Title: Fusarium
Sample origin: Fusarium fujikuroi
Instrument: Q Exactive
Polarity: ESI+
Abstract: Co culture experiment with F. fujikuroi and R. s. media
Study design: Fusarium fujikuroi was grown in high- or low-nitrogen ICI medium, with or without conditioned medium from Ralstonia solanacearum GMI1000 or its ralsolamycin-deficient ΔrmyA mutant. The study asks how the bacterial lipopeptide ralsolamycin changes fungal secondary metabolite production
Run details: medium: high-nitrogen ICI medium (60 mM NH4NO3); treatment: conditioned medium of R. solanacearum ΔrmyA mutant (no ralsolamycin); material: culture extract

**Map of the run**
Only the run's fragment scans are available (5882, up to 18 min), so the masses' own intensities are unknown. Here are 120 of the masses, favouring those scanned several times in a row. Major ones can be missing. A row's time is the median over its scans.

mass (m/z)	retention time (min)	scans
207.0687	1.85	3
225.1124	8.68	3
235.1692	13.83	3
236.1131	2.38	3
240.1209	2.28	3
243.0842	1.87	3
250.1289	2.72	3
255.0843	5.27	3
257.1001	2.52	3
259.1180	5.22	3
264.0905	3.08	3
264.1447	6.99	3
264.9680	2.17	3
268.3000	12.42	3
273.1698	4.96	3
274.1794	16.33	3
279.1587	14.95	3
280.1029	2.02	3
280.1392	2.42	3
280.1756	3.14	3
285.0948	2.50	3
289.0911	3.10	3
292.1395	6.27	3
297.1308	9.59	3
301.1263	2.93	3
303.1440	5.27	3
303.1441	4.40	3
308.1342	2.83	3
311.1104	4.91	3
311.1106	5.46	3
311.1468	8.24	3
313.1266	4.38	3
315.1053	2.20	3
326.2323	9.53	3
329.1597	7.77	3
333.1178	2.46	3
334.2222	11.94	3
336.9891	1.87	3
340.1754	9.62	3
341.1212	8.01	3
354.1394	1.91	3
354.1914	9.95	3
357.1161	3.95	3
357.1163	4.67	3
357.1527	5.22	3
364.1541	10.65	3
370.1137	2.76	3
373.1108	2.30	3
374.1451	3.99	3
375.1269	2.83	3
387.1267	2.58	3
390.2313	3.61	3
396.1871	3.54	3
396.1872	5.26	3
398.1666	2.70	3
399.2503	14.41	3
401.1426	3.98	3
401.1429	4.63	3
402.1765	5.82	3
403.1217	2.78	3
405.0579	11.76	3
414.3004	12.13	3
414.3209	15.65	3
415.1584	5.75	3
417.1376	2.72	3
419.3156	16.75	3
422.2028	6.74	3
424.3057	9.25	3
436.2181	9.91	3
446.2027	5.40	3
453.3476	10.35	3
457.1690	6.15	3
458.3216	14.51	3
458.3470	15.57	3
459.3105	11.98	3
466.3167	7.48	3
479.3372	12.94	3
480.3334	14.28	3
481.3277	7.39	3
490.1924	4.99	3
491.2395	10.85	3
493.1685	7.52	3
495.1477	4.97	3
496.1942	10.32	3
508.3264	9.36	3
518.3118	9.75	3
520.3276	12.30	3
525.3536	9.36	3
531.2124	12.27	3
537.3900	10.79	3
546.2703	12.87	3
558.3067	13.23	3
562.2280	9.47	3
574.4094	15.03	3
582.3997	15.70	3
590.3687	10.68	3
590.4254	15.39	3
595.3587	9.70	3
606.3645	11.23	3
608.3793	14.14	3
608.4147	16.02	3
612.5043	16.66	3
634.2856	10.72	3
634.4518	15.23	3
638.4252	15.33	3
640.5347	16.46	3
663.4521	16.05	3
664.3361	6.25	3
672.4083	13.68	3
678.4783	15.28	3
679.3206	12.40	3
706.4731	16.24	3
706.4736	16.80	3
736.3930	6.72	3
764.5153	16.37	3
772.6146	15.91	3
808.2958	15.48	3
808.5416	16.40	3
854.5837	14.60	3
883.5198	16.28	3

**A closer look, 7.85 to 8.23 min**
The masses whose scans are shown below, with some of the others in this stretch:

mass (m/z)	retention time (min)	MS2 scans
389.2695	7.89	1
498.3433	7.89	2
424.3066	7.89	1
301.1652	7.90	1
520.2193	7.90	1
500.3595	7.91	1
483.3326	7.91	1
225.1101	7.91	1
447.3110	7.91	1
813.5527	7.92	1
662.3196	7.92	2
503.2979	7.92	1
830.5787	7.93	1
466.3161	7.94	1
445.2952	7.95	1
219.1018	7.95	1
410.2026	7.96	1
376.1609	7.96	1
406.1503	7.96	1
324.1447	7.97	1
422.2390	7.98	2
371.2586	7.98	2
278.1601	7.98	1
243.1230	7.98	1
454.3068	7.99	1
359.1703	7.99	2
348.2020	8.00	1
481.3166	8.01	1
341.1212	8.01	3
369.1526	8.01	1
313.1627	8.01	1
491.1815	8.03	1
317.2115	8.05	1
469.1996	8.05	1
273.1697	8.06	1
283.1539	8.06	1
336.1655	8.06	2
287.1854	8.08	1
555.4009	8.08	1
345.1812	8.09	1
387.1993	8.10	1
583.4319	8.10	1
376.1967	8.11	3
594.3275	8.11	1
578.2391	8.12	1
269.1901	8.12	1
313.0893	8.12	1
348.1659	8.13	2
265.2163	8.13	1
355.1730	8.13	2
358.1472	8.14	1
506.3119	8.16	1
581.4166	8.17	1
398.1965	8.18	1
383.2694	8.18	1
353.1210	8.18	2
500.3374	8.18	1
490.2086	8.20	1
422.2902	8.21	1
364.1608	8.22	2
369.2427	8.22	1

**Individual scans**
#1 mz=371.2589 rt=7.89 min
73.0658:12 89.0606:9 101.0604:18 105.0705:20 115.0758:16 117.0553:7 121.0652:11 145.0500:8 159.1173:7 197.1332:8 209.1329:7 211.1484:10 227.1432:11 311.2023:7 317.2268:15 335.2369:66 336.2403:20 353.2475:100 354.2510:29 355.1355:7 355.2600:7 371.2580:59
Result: Ion formula C24H35O3+; adduct and structure open. Possibly formed in the source. Confidence 1.00.
Fragment ions: 371.2580: C24H35O3+ precursor | 353.2475: C24H33O2+ (loss of H2O) | 335.2369: C24H31O+ (loss of 2 H2O) | 317.2268: C24H29+ (loss of 3 H2O) | 311.2023: C21H27O2+ (loss of C3H8O) | 227.1432: C16H19O+ | 211.1484: C16H19+ | 209.1329: C16H17+ | 197.1332: C15H17+ | 159.1173: C12H15+ | 121.0652: C8H9O+ | 117.0553: C5H9O3+ | 115.0758: C6H11O2+ | 105.0705: C8H9+ | 101.0604: C5H9O2+ | 73.0658: C4H9O+

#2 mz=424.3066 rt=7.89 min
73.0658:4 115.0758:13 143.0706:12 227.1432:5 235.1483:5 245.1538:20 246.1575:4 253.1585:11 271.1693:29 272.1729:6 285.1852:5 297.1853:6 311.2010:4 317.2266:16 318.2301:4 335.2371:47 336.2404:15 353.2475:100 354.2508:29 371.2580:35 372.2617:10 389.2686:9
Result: Tentatively 7-Ketodeoxycholic acid, CC(CCC(=O)O)C1CCC2C3C(=O)CC4CC(O)CCC4(C)C3CC(O)C12C (C24H38O5, [M+NH4]+). Confidence 0.65. Likely class: Steroids and steroid derivatives.
Fragment ions: 389.2686: C24H37O4+ (loss of H2O + NH3) | 371.2580: C24H35O3+ (loss of 2 H2O + NH3) | 353.2475: C24H33O2+ | 335.2371: C24H31O+ | 311.2010: C21H27O2+ | 227.1432: C16H19O+ | 115.0758: C6H11O2+
Candidates for C24H38O5 [M+NH4]+, with the chance of each: 7-Ketodeoxycholic acid, CC(CCC(=O)O)C1CCC2C3C(=O)CC4CC(O)CCC4(C)C3CC(O)C12C: 65% | none of these: 35%

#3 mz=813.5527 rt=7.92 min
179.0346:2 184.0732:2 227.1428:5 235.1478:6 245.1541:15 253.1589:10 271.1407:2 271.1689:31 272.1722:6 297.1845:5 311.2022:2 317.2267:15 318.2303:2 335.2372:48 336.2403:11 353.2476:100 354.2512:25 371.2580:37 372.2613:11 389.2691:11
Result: Appears at about the same time as scan 2, and together they fit one molecule, C24H38O5, as [M+NH4]+ there and [2M+H]+ here. That would make the ion C48H77O10+.
Fragment ions: 389.2691: C24H37O4+ | 371.2580: C24H35O3+ | 353.2476: C24H33O2+ | 335.2372: C24H31O+ | 317.2267: C24H29+ | 297.1845: C20H25O2+ | 271.1689: C18H23O2+ | 253.1589: C18H21O+ | 245.1541: C16H21O2+ | 235.1478: C18H19+ | 227.1428: C16H19O+

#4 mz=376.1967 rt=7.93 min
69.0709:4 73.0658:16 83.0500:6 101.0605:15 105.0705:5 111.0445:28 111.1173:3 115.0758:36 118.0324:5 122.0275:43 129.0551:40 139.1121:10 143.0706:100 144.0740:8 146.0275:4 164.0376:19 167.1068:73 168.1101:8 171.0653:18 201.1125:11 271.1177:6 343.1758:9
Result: Ion formula probably C17H30NO8+. Confidence 0.64.
Fragment ions: 271.1177: C13H19O6+ | 201.1125: C10H17O4+ | 171.0653: C8H11O4+ | 167.1068: C10H15O2+ | 139.1121: C9H15O+ | 129.0551: C6H9O3+ | 115.0758: C6H11O2+ | 111.0445: C6H7O2+ | 105.0705: C8H9+ | 101.0605: C5H9O2+ | 83.0500: C5H7O+ | 73.0658: C4H9O+

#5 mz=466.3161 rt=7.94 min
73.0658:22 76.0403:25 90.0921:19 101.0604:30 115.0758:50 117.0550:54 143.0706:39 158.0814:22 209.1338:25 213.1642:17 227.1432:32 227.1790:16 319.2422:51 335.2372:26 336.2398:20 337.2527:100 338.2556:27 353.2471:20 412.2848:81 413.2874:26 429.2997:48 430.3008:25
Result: Likely glycocholic acid, CC(CCC(=O)NCC(=O)O)C1CCC2C3C(O)CC4CC(O)CCC4(C)C3CC(O)C12C (C26H43NO6, [M+H]+). Confidence 0.77.
Fragment ions: 412.2848: C26H38NO3+ (loss of 3 H2O) | 353.2471: C24H33O2+ | 337.2527: C24H33O+ | 336.2398: C16H34NO6+ | 335.2372: C24H31O+ | 319.2422: C24H31+ | 227.1790: C17H23+ | 227.1432: C16H19O+ | 213.1642: C16H21+ | 209.1338: C16H17+ | 158.0814: C7H12NO3+ (*C(C)CCC(=O)NCC(=O)O) | 117.0550: C5H9O3+ | 115.0758: C6H11O2+ | 101.0604: C5H9O2+ | 90.0921: C4H12NO+ | 76.0403: C2H6NO2+ | 73.0658: C4H9O+
Candidates for C26H43NO6 [M+H]+, with the chance of each: glycocholic acid, CC(CCC(=O)NCC(=O)O)C1CCC2C3C(O)CC4CC(O)CCC4(C)C3CC(O)C12C: 77% | CC(CCC(=O)NCC(=O)O)C1CCC2C3(O)CCC4CC(O)CCC4(C)C3CC(O)C12C: 8% | none of these: 15%

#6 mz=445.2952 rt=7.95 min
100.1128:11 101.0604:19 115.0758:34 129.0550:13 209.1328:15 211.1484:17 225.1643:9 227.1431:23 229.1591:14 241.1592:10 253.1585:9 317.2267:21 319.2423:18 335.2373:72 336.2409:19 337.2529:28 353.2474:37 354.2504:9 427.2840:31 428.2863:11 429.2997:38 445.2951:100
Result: Ion formula probably C27H41O5+. Confidence 0.82.
Fragment ions: 445.2951: C27H41O5+ precursor | 427.2840: C27H39O4+ (loss of H2O) | 353.2474: C24H33O2+ (loss of C3H8O3) | 337.2529: C24H33O+ | 335.2373: C24H31O+ | 319.2423: C24H31+ | 317.2267: C24H29+ | 253.1585: C18H21O+ | 241.1592: C17H21O+ | 229.1591: C16H21O+ | 227.1431: C16H19O+ | 225.1643: C17H21+ | 211.1484: C16H19+ | 209.1328: C16H17+ | 129.0550: C6H9O3+ | 115.0758: C6H11O2+ | 101.0604: C5H9O2+

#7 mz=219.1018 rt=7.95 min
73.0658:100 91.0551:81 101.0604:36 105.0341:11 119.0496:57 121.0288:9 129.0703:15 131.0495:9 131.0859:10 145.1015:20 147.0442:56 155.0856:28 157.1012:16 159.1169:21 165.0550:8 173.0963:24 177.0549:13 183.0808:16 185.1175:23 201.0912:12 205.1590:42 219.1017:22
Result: Ion formula C13H15O3+; adduct and structure open. Confidence 1.00.
Fragment ions: 219.1017: C13H15O3+ precursor | 201.0912: C13H13O2+ (loss of H2O) | 183.0808: C13H11O+ (loss of 2 H2O) | 177.0549: C10H9O3+ (loss of C3H6) | 173.0963: C12H13O+ (loss of CH2O2) | 165.0550: C9H9O3+ (loss of C4H6) | 157.1012: C12H13+ (loss of CH2O3) | 155.0856: C12H11+ (loss of CH2O2 + H2O) | 147.0442: C9H7O2+ (loss of C4H8O) | 145.1015: C11H13+ (loss of C2H2O3) | 131.0859: C10H11+ (loss of C3H4O3) | 131.0495: C9H7O+ (loss of C4H8O2) | 129.0703: C10H9+ (loss of C3H6O3) | 121.0288: C7H5O2+ (loss of C6H10O) | 119.0496: C8H7O+ | 105.0341: C7H5O+ | 101.0604: C5H9O2+ | 91.0551: C7H7+ | 73.0658: C4H9O+

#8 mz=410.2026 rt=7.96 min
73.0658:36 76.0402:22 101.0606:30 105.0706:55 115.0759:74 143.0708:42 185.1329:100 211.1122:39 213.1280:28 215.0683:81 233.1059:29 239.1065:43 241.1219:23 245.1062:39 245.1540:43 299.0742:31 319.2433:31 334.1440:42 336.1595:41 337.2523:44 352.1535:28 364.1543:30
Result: Small ions: 105.0706 C8H9+, 101.0606 C5H9O2+, 76.0402 C2H6NO2+, 73.0658 C4H9O+. Formula: undetermined. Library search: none.

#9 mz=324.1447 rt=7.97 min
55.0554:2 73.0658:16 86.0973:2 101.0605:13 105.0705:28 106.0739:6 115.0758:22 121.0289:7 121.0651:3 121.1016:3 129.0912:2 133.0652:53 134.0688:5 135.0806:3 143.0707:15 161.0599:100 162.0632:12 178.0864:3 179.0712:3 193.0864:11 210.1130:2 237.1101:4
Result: Ion formula C16H22NO6+; adduct and structure open. Confidence 0.99.
Fragment ions: 193.0864: C11H13O3+ | 161.0599: C10H9O2+ | 133.0652: C9H9O+ | 121.0289: C7H5O2+ | 115.0758: C6H11O2+ | 105.0705: C8H9+ | 101.0605: C5H9O2+ | 73.0658: C4H9O+

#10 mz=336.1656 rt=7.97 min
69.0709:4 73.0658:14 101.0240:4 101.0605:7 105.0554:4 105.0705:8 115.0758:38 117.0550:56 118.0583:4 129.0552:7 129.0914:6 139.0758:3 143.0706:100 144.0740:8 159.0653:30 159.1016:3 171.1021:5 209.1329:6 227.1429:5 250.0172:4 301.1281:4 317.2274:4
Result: Ion C14H26NO8+, likely [M+NH4]+ of C14H22O8; structure open. Confidence 0.96.
Fragment ions: 171.1021: C9H15O3+ | 159.0653: C7H11O4+ | 129.0914: C7H13O2+ | 129.0552: C6H9O3+ | 117.0550: C5H9O3+ | 115.0758: C6H11O2+ | 105.0705: C8H9+ | 101.0605: C5H9O2+ | 101.0240: C4H5O3+ | 73.0658: C4H9O+ | 69.0709: C5H9+

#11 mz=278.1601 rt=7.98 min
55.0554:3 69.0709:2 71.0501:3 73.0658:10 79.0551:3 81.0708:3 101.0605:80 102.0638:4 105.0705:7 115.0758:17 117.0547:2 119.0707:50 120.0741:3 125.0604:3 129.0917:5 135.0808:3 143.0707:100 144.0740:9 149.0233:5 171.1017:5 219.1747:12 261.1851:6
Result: Ion C12H24NO6+, likely [M+NH4]+ of C12H20O6; structure open. Confidence 0.97.
Fragment ions: 171.1017: C9H15O3+ | 149.0233: C8H5O3+ | 129.0917: C7H13O2+ | 119.0707: C5H11O3+ | 115.0758: C6H11O2+ | 105.0705: C8H9+ | 101.0605: C5H9O2+ | 73.0658: C4H9O+

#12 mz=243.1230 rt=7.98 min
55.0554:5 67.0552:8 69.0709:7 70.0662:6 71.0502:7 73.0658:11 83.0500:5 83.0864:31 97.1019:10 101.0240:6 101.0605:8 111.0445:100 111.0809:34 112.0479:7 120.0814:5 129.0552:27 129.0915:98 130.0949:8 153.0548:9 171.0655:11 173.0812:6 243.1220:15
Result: Ion C12H19O5+, likely [M+H]+ of C12H18O5; structure open. Confidence 0.70.
Fragment ions: 243.1220: C12H19O5+ precursor | 173.0812: C8H13O4+ (loss of C4H6O) | 171.0655: C8H11O4+ (loss of C4H8O) | 153.0548: C8H9O3+ (loss of C4H10O2) | 129.0915: C7H13O2+ | 129.0552: C6H9O3+ | 111.0809: C7H11O+ | 111.0445: C6H7O2+ | 101.0605: C5H9O2+ | 101.0240: C4H5O3+ | 97.1019: C7H13+ | 83.0864: C6H11+ | 83.0500: C5H7O+ | 73.0658: C4H9O+ | 71.0502: C4H7O+ | 69.0709: C5H9+ | 67.0552: C5H7+ | 55.0554: C4H7+

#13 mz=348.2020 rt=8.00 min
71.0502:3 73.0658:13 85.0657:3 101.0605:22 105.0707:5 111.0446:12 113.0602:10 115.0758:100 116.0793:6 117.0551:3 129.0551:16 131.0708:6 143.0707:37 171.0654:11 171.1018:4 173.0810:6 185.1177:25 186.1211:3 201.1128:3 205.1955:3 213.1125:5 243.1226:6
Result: Ion C16H30NO7+, likely [M+NH4]+ of C16H26O7; structure open. Confidence 0.81.
Fragment ions: 243.1226: C12H19O5+ | 213.1125: C11H17O4+ | 185.1177: C10H17O3+ | 173.0810: C8H13O4+ | 171.1018: C9H15O3+ | 171.0654: C8H11O4+ | 131.0708: C6H11O3+ | 129.0551: C6H9O3+ | 115.0758: C6H11O2+ | 113.0602: C6H9O2+ | 111.0446: C6H7O2+ | 105.0707: C8H9+ | 101.0605: C5H9O2+ | 73.0658: C4H9O+

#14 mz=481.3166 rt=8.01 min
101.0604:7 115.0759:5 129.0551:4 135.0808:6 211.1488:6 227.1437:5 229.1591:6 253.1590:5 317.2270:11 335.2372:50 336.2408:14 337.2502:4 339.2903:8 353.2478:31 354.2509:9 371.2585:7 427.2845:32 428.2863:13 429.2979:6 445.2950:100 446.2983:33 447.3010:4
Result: Ion C27H45O7+, likely [M+H]+ of C27H44O7; structure open. Confidence 0.98.
Fragment ions: 445.2950: C27H41O5+ (loss of 2 H2O) | 427.2845: C27H39O4+ (loss of 3 H2O) | 371.2585: C24H35O3+ | 353.2478: C24H33O2+ | 339.2903: C21H39O3+ | 335.2372: C24H31O+ | 317.2270: C24H29+ | 253.1590: C18H21O+ | 229.1591: C16H21O+ | 227.1437: C16H19O+ | 211.1488: C16H19+ | 135.0808: C9H11O+ | 129.0551: C6H9O3+ | 115.0759: C6H11O2+ | 101.0604: C5H9O2+

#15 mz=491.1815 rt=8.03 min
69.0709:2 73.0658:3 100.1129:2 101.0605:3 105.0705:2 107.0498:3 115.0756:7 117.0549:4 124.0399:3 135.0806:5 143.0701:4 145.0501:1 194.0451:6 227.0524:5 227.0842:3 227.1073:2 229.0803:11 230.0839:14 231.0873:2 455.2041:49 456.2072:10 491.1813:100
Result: Small ions: 117.0549 C5H9O3+, 101.0605 C5H9O2+, 73.0658 C4H9O+. Formula: undetermined. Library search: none.

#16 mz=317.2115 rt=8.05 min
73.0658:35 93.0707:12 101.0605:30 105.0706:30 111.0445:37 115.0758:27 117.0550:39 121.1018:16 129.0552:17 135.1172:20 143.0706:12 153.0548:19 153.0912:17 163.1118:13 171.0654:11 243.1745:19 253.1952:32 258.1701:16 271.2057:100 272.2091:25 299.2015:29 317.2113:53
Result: Ion formula C20H29O3+; adduct and structure open. Confidence 1.00.
Fragment ions: 317.2113: C20H29O3+ precursor | 299.2015: C20H27O2+ (loss of H2O) | 271.2057: C19H27O+ (loss of CH2O2) | 253.1952: C19H25+ (loss of CH2O2 + H2O) | 243.1745: C17H23O+ (loss of C3H6O2) | 163.1118: C11H15O+ | 153.0912: C9H13O2+ | 153.0548: C8H9O3+ | 135.1172: C10H15+ | 129.0552: C6H9O3+ | 121.1018: C9H13+ | 117.0550: C5H9O3+ | 115.0758: C6H11O2+ | 111.0445: C6H7O2+ | 105.0706: C8H9+ | 101.0605: C5H9O2+ | 93.0707: C7H9+ | 73.0658: C4H9O+

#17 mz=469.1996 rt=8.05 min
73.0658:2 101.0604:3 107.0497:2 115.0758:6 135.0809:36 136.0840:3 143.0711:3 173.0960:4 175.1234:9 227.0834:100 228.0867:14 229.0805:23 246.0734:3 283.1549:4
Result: Tentative formulas, best first: C22H33N2O7S+ 0.09. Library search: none.

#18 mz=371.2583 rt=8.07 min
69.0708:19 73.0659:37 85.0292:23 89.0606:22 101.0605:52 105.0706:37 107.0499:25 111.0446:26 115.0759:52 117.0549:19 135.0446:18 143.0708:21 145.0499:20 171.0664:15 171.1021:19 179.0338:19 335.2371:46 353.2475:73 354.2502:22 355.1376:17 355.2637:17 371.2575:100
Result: Ion formula C24H35O3+; adduct and structure open. Confidence 1.00. Likely class: Steroids and steroid derivatives.
Fragment ions: 371.2575: C24H35O3+ precursor | 353.2475: C24H33O2+ (loss of H2O) | 335.2371: C24H31O+ (loss of 2 H2O) | 171.1021: C9H15O3+ | 135.0446: C8H7O2+ | 117.0549: C5H9O3+ | 115.0759: C6H11O2+ | 111.0446: C6H7O2+ | 107.0499: C7H7O+ | 105.0706: C8H9+ | 101.0605: C5H9O2+ | 85.0292: C4H5O2+ | 73.0659: C4H9O+ | 69.0708: C5H9+

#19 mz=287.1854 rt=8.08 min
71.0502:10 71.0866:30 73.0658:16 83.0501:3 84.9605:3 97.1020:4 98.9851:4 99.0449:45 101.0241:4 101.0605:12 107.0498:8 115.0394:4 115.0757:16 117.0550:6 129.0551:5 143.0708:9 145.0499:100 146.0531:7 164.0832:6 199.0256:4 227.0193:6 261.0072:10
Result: Small ions: 117.0550 C5H9O3+, 101.0605 C5H9O2+, 99.0449 C5H7O2+, 73.0658 C4H9O+, 71.0866 C5H11+, 71.0502 C4H7O+. Formula: undetermined. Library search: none.

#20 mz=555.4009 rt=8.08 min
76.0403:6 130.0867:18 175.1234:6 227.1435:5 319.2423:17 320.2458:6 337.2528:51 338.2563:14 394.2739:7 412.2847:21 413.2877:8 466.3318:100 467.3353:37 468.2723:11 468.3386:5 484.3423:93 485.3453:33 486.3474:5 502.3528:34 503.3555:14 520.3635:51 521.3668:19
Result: Ion C30H55N2O7+, likely [M+NH4]+ of C30H51NO7; structure open. Confidence 0.82. Likely class: Steroids and steroid derivatives.
Fragment ions: 520.3635: C30H50NO6+ (loss of H2O + NH3) | 502.3528: C30H48NO5+ (loss of 2 H2O + NH3) | 484.3423: C30H46NO4+ | 466.3318: C30H44NO3+ | 412.2847: C23H40O6+• | 227.1435: C16H19O+ | 175.1234: C11H15N2+ | 130.0867: C6H12NO2+ | 76.0403: C2H6NO2+

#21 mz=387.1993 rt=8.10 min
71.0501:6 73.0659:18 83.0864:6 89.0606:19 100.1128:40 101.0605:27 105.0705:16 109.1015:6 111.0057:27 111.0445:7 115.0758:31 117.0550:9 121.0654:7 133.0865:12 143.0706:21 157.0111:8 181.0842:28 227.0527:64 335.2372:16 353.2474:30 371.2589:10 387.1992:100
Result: Small ions: 117.0550 C5H9O3+, 109.1015 C8H13+, 105.0705 C8H9+, 101.0605 C5H9O2+, 100.1128 C6H14N+, 89.0606 C4H9O2+, 83.0864 C6H11+, 73.0659 C4H9O+, 71.0501 C4H7O+. Possible markers: 89.0606 (polyethylene glycol unit). Formula: undetermined. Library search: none.

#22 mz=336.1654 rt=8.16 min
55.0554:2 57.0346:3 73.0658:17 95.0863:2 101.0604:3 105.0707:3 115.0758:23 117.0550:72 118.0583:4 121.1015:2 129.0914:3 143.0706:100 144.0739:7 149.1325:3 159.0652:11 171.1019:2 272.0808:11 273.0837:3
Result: Ion C14H26NO8+, likely [M+NH4]+ of C14H22O8; structure open. Confidence 0.95.
Fragment ions: 159.0652: C7H11O4+ | 117.0550: C5H9O3+ | 115.0758: C6H11O2+ | 73.0658: C4H9O+

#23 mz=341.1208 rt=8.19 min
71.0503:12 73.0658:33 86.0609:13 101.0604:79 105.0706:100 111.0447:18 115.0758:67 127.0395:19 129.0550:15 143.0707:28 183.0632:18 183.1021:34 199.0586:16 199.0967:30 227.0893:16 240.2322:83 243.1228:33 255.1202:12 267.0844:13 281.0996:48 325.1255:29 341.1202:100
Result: Ion C14H22NaO8+, likely [M+Na]+ of C14H22O8; structure open. Confidence 0.74.
Fragment ions: 341.1202: C14H22NaO8+ precursor | 281.0996: C12H18NaO6+ (loss of C2H4O2) | 267.0844: C11H16NaO6+ (loss of C3H6O2) | 255.1202: C11H20NaO5+ (loss of C3H2O3) | 227.0893: C9H16NaO5+ | 199.0967: C10H15O4+ | 199.0586: C7H12NaO5+ | 183.1021: C10H15O3+ | 183.0632: C7H12NaO4+ | 129.0550: C6H9O3+ | 127.0395: C6H7O3+ | 115.0758: C6H11O2+ | 111.0447: C6H7O2+ | 105.0706: C8H9+ | 101.0604: C5H9O2+ | 73.0658: C4H9O+ | 71.0503: C4H7O+

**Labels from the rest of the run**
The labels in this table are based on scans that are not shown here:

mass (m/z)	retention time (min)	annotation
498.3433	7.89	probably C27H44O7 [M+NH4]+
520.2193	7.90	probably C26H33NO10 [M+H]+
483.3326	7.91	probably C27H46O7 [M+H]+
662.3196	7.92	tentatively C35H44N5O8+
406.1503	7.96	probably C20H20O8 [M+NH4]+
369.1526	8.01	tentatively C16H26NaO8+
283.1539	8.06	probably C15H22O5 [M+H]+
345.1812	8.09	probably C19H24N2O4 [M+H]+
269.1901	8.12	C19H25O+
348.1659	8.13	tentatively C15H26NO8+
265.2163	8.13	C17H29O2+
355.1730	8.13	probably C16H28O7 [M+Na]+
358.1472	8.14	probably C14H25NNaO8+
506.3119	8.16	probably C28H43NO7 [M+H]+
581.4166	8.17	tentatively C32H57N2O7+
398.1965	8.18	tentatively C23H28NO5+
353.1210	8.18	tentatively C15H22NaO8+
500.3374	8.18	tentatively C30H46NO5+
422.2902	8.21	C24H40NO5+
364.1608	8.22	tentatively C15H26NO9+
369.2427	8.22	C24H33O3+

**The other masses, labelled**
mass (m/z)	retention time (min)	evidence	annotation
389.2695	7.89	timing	probably [M+H-H2O]+ of the molecule that gives 424.3066 (tentatively 7-Ketodeoxycholic acid)
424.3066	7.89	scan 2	tentatively 7-Ketodeoxycholic acid, C24H38O5 [M+NH4]+
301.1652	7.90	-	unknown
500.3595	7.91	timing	probably [M+NH4]+ of the molecule that gives 483.3326 (C27H46O7)
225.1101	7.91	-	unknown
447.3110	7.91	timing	probably [M+H-2H2O]+ of the molecule that gives 483.3326 (C27H46O7)
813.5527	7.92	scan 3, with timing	probably [2M+H]+ of the molecule that gives 424.3066 (tentatively 7-Ketodeoxycholic acid)
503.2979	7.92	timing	probably [M+Na]+ of the molecule that gives 481.3166 (C27H44O7)
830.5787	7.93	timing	probably [2M+NH4]+ of the molecule that gives 424.3066 (tentatively 7-Ketodeoxycholic acid)
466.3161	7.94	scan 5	likely glycocholic acid, C26H43NO6 [M+H]+
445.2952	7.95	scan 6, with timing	probably [M+H-2H2O]+ of the molecule that gives 481.3166 (C27H44O7)
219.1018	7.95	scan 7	C13H15O3+
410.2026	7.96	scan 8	unknown
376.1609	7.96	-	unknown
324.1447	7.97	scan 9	C16H22NO6+
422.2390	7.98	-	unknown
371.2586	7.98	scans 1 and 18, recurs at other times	C24H35O3+ (perhaps background, or a peak's tail)
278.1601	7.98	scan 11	probably C12H20O6 [M+NH4]+
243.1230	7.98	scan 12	probably C12H18O5 [M+H]+
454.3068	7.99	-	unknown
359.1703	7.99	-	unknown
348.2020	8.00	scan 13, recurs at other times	probably C16H26O7 [M+NH4]+ (perhaps background, or a peak's tail)
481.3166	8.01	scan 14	probably C27H44O7 [M+H]+
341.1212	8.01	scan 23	probably C14H22O8 [M+Na]+
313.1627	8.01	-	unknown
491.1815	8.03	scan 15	unknown
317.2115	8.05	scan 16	C20H29O3+
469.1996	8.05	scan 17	unknown
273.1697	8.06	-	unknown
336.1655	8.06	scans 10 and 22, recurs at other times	probably C14H22O8 [M+NH4]+ (perhaps background, or a peak's tail)
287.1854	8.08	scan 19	unknown
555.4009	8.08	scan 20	probably C30H51NO7 [M+NH4]+
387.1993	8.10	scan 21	unknown
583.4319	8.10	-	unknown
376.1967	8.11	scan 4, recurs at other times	tentatively C17H30NO8+ (perhaps background, or a peak's tail)
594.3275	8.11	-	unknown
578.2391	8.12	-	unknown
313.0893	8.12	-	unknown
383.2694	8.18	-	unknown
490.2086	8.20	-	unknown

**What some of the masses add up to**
- At 7.89 min, 4 masses probably come from one molecule, tentatively 7-Ketodeoxycholic acid (C24H38O5): 424.3066 [M+NH4]+, 389.2695 [M+H-H2O]+, 813.5527 [2M+H]+ and 830.5787 [2M+NH4]+.
- At 7.91 min, 3 masses probably come from one molecule, C27H46O7: 483.3326 [M+H]+, 500.3595 [M+NH4]+ and 447.3110 [M+H-2H2O]+.
- At 8.01 min, 3 masses probably come from one molecule, C27H44O7: 481.3166 [M+H]+, 503.2979 [M+Na]+ and 445.2952 [M+H-2H2O]+.